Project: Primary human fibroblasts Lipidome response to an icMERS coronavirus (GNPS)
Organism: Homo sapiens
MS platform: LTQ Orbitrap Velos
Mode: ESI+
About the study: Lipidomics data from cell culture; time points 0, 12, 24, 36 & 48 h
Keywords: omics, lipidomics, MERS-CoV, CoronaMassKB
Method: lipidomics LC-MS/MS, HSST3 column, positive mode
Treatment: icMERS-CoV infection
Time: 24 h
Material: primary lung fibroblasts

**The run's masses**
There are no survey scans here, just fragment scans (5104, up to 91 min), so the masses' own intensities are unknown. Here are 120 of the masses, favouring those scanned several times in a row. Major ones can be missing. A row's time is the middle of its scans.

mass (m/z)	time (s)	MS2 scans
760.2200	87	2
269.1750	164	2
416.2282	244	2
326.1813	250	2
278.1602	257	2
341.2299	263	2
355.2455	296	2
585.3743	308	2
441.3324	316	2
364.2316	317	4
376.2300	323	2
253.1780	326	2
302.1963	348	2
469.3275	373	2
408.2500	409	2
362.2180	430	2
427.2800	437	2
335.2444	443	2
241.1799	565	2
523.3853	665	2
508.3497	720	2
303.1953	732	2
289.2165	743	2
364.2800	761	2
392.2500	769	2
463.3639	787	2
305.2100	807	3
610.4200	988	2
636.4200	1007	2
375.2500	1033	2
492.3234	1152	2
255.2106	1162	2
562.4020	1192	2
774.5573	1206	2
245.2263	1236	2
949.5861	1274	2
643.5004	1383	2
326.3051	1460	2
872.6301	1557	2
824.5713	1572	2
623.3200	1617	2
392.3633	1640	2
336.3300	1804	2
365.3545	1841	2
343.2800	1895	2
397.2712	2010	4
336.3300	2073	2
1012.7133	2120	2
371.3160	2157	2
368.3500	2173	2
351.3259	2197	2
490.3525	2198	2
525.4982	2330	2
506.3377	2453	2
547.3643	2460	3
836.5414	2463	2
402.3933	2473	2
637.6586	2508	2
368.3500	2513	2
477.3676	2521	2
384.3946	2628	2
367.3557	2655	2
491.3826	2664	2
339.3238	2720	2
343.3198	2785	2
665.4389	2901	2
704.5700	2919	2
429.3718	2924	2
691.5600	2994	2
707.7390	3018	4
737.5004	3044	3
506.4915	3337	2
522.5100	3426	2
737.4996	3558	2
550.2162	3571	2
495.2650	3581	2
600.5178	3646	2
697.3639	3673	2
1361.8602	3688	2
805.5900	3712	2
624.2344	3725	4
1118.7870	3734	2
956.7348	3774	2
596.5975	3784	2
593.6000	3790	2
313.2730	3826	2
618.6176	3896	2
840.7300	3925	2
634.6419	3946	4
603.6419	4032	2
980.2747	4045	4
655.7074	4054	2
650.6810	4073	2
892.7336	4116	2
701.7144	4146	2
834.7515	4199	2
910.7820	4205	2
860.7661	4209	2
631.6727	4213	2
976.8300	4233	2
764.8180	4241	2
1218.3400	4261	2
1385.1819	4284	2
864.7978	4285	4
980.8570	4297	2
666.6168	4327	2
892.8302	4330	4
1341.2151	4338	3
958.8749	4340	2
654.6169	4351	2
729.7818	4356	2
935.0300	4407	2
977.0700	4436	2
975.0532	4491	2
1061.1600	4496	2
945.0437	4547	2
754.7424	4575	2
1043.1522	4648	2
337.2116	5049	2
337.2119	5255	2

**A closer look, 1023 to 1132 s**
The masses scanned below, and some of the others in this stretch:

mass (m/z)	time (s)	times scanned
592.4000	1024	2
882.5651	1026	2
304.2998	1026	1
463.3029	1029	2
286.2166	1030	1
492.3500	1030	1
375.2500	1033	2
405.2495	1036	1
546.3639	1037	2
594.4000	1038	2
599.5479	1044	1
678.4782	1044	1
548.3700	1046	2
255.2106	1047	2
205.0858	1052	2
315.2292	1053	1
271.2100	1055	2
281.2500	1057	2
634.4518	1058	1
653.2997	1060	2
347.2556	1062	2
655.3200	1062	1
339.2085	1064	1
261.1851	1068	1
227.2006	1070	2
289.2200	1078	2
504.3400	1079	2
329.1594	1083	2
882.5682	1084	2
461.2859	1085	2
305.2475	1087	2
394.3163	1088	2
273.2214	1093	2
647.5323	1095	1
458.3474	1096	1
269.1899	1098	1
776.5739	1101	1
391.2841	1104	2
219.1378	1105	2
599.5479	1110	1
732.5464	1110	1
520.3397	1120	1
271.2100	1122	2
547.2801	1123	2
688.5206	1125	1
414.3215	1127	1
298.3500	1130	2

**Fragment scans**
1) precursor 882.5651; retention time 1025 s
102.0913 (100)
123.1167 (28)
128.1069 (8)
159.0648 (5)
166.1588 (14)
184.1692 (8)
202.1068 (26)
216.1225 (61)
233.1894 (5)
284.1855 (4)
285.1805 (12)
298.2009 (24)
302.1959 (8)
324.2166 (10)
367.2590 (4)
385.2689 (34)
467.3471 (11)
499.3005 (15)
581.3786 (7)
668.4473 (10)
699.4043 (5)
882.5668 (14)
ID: Low-mass fragments fit 166.1588 C11H20N+, 123.1167 C9H15+.

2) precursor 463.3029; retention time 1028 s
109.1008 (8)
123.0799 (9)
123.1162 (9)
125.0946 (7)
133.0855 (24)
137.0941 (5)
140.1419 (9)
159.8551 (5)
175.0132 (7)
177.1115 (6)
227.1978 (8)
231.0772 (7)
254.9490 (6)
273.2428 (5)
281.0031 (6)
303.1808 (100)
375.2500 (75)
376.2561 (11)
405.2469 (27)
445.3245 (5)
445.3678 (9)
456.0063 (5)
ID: C25H44NaO6+; most likely C25H44O6 as [M+Na]+. No structure assigned. This ion alone may not settle the call. Confidence 0.85.
Peak assignments:
109.1008: C8H13+
123.0799: C8H11O+
123.1162: C9H15+
137.0941: C7H14NaO+
273.2428: C16H33O3+
303.1808: C15H27O6+

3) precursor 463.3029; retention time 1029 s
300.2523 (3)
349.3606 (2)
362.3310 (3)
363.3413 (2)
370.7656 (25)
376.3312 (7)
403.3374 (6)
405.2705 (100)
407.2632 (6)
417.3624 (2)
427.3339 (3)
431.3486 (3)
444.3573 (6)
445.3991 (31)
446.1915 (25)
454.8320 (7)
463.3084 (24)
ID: Composition C25H44NaO6+; not identified further. This ion alone may not settle the call. Much of the strong signal is not assigned to this ion.

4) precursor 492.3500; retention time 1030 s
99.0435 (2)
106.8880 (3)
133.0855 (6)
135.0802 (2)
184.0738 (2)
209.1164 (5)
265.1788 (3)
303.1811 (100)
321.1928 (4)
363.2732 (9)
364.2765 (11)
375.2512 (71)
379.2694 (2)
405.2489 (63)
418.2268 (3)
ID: Formula candidates: C25H50NO8+ 0.28.

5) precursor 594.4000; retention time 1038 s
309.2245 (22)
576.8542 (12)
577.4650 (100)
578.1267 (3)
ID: Tentative composition C33H56NO8+. Much of the strong signal is not assigned to this ion.

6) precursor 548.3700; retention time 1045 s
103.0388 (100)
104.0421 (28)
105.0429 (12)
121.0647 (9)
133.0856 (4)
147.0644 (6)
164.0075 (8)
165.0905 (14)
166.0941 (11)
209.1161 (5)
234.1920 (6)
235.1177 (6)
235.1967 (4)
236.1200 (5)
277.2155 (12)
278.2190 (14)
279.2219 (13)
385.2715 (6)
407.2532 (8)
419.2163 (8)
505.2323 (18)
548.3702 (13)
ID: Tentative composition C28H55NO7P+. The call may need more than this one scan. Confidence 0.68.
Peak assignments:
103.0388: C4H7O3+
121.0647: C8H9O+
147.0644: C6H11O4+
165.0905: C10H13O2+
209.1161: C12H17O3+
277.2155: C18H29O2+
407.2532: C20H40O6P+
419.2163: C20H36O7P+
548.3702: precursor

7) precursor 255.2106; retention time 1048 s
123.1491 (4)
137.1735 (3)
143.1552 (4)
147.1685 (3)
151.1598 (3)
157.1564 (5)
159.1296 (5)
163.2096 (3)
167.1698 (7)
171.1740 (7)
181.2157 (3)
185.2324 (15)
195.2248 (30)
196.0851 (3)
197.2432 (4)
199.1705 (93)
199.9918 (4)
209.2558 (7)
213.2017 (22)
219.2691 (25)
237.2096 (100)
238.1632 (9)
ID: Composition C19H27+; not identified further. A better scan would help confirm this. Much of the strong signal is not assigned to this ion.

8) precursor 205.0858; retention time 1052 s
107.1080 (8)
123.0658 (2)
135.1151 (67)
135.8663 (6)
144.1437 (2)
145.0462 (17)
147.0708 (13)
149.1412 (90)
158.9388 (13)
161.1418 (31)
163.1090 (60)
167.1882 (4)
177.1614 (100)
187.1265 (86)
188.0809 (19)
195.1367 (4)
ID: Composition C12H13O3+; not identified further. A better scan would help confirm this. Much of the strong signal is not assigned to this ion.

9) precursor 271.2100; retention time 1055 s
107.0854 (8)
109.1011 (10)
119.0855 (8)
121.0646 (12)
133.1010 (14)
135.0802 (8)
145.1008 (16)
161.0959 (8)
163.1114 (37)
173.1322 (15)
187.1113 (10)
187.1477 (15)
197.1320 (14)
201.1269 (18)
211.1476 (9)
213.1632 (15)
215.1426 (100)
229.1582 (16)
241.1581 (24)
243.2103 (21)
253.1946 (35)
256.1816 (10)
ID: Low-mass fragments fit 109.1011 C8H13+.

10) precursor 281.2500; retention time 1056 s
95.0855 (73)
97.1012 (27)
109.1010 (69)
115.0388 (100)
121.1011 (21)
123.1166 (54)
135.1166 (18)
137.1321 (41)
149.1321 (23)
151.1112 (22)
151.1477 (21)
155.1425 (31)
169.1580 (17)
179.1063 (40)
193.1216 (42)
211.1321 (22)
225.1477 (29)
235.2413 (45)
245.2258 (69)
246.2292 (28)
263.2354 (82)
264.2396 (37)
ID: Tentative composition C18H33O2+. Confidence 0.72.
Peak assignments:
95.0855: C7H11+
97.1012: C7H13+
109.1010: C8H13+
121.1011: C9H13+
123.1166: C9H15+
135.1166: C10H15+
137.1321: C10H17+
149.1321: C11H17+
151.1112: C10H15O+
151.1477: C11H19+
155.1425: C10H19O+
169.1580: C11H21O+
235.2413: C17H31+ (loss of CH2O2)
245.2258: C18H29+ (loss of 2 H2O)
263.2354: C18H31O+ (loss of H2O)

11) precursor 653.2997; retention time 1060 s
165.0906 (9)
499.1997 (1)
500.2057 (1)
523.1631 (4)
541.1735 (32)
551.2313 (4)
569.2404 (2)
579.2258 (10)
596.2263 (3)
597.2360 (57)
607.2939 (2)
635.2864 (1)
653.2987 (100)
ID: Mass differences fit C4H8 to 597.2360. Formula candidates: C29H49O16+ 0.81. The first would be C29H48O16 as [M+H]+. If C29H49O16+: assigned ions: 597.2360 C25H41O16+, 579.2258 C25H39O15+, 551.2313 C24H39O14+, 541.1735 C21H33O16+, 523.1631 C21H31O15+, 165.0906 C10H13O2+.

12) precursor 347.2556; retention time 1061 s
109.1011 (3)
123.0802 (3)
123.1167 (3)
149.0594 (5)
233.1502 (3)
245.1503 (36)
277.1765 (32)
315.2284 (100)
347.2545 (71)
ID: Mass differences fit CH4O to 315.2284. Formula candidates: C17H35N2O5+ 0.19.

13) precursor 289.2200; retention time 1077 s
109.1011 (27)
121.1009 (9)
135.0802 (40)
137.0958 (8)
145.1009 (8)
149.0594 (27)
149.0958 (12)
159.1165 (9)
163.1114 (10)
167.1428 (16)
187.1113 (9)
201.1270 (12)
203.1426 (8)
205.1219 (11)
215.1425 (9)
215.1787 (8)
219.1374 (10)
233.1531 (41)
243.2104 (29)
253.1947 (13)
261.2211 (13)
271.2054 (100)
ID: Not annotated.

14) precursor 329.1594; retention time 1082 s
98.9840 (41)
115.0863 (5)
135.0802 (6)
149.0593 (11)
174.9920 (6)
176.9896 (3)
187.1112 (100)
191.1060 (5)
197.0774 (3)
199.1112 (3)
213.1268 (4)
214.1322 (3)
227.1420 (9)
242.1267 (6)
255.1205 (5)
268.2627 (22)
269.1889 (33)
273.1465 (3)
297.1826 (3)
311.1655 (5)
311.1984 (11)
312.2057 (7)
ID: Tentative composition C16H25O7+. The call may need more than this one scan. Confidence 0.69.
Peak assignments:
135.0802: C9H11O+
149.0593: C9H9O2+
187.1112: C13H15O+
191.1060: C12H15O2+
255.1205: C13H19O5+ (loss of C3H6O2)

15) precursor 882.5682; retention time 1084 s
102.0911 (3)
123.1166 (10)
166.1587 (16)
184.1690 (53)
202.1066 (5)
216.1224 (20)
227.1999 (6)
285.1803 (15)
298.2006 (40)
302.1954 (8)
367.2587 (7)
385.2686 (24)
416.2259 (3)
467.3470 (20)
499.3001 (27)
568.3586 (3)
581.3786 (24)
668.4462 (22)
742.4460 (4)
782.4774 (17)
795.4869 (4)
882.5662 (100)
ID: Low-mass fragments fit 166.1587 C11H20N+, 123.1166 C9H15+.

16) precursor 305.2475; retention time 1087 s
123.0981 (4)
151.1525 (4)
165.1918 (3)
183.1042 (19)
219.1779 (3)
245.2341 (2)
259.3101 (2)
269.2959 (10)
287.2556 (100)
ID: Composition C20H33O2+; not identified further. A better scan would help confirm this. Much of the strong signal is not assigned to this ion.

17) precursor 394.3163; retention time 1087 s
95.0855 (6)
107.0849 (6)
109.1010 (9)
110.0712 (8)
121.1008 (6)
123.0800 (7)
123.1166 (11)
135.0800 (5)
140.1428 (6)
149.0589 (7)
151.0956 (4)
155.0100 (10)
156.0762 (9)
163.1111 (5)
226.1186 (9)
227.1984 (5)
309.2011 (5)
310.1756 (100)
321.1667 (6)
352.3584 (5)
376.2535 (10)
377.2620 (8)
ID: Low-mass fragments fit 140.1428 C9H18N+, 123.1166 C9H15+, 121.1008 C9H13+, 109.1010 C8H13+, 95.0855 C7H11+.

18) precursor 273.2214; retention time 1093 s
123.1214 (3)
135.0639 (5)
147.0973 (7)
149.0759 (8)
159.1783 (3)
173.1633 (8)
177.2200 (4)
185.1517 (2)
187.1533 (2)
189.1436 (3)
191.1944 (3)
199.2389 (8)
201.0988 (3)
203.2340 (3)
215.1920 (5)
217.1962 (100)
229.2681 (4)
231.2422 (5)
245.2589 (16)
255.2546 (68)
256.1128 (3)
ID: Composition C19H29O+; not identified further. A better scan would help confirm this. Confidence 0.98.
Peak assignments:
217.1962: C16H25+ (loss of C3H4O)

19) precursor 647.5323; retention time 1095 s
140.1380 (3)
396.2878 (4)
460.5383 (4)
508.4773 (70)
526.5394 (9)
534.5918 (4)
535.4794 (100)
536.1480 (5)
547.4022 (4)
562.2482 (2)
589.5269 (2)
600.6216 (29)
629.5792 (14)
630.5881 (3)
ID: Formula candidates: C39H71N2O5+ 0.08.

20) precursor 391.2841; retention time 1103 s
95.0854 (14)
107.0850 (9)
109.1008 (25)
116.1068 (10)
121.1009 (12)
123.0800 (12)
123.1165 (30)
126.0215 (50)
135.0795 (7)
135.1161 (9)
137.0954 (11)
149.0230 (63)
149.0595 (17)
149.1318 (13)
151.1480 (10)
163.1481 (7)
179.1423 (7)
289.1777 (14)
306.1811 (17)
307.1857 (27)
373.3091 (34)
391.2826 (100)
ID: Tentative composition C24H39O4+. Confidence 0.53.
Structure candidates for C24H38O4 [M+H]+, most likely first:
CC1=CC2CC(C)=C(CCC3(C)CCC(C(C)C(=O)O)OO3)C(C)(C)C2CC1 (0.07)
CC(=O)OCC=C(CCC1(C)C(C)CCC2(C)C(C)=CCCC21)COC(C)=O (0.04)
not listed (0.89)
Peak assignments:
95.0854: C7H11+
107.0850: C8H11+
109.1008: C8H13+
121.1009: C9H13+
123.0800: C8H11O+
123.1165: C9H15+
135.0795: C9H11O+
135.1161: C10H15+
137.0954: C9H13O+
149.0230: C8H5O3+
149.0595: C9H9O2+
149.1318: C11H17+
151.1480: C11H19+
163.1481: C12H19+
179.1423: C12H19O+
289.1777: C18H25O3+
391.2826: precursor

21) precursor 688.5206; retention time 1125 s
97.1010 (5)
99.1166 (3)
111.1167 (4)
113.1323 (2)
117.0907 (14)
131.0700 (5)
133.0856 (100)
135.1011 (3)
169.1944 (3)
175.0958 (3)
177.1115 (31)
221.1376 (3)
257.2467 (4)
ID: [M+NH4]+ of C34H70O12; a weak lead is CCCCCCCCCCCCOCCOCCOCCOCCOCCOCCOCCOCCOCCOCCOCCO or something close to it. Confidence 0.53.
Structure candidates for C34H70O12 [M+NH4]+, most likely first:
CCCCCCCCCCCCOCCOCCOCCOCCOCCOCCOCCOCCOCCOCCOCCO (0.40)
not listed (0.60)
Peak assignments:
97.1010: C7H13+
117.0907: C6H13O2+
131.0700: C6H11O3+
133.0856: C6H13O3+
177.1115: C8H17O4+
257.2467: C16H33O2+

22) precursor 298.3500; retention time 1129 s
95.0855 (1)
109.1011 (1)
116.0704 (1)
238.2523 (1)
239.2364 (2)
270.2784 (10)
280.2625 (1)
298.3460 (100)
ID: Low-mass fragments fit 95.0855 C7H11+.

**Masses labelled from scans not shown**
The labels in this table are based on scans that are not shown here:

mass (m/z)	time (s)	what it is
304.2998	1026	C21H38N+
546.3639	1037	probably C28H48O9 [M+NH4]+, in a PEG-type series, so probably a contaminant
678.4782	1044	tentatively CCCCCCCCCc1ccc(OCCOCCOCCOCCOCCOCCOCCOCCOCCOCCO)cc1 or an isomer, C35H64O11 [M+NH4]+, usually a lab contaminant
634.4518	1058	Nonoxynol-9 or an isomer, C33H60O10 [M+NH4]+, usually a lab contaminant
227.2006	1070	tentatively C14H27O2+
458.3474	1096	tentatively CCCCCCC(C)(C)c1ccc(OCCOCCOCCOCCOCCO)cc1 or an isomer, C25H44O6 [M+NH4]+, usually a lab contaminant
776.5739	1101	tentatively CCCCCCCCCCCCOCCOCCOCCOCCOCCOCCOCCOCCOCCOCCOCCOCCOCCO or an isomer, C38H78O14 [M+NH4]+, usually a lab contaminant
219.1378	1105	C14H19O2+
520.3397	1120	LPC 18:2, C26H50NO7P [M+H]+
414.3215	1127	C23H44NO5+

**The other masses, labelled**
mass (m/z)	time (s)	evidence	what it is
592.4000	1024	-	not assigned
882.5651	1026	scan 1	not assigned
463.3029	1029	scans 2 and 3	probably C25H44O6 [M+Na]+
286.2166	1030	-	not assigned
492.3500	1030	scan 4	not assigned
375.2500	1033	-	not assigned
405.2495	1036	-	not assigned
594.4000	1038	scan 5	tentatively C33H56NO8+ (the spectrum may be mixed)
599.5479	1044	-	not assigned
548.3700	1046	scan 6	tentatively C28H55NO7P+
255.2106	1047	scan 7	probably C19H27+ (the spectrum may be mixed)
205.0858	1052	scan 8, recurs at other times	probably C12H13O3+ (the spectrum may be mixed) (perhaps background, or a peak's tail)
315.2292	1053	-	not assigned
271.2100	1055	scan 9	not assigned
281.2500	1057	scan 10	tentatively C18H33O2+
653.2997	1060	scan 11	not assigned
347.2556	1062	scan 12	not assigned
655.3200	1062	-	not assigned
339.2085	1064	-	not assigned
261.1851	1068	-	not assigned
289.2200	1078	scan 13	not assigned
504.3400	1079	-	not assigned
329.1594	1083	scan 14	tentatively C16H25O7+
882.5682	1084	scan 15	not assigned
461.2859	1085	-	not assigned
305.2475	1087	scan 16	probably C20H33O2+ (the spectrum may be mixed)
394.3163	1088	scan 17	not assigned
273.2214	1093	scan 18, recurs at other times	probably C19H29O+ (perhaps background, or a peak's tail)
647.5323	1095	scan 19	not assigned
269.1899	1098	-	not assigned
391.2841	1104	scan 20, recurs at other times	tentatively C24H39O4+ (perhaps background, or a peak's tail)
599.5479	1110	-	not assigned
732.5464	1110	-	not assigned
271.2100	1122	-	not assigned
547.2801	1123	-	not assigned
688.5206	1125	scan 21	tentatively CCCCCCCCCCCCOCCOCCOCCOCCOCCOCCOCCOCCOCCOCCOCCO or an isomer, C34H70O12 [M+NH4]+, usually a lab contaminant
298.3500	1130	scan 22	not assigned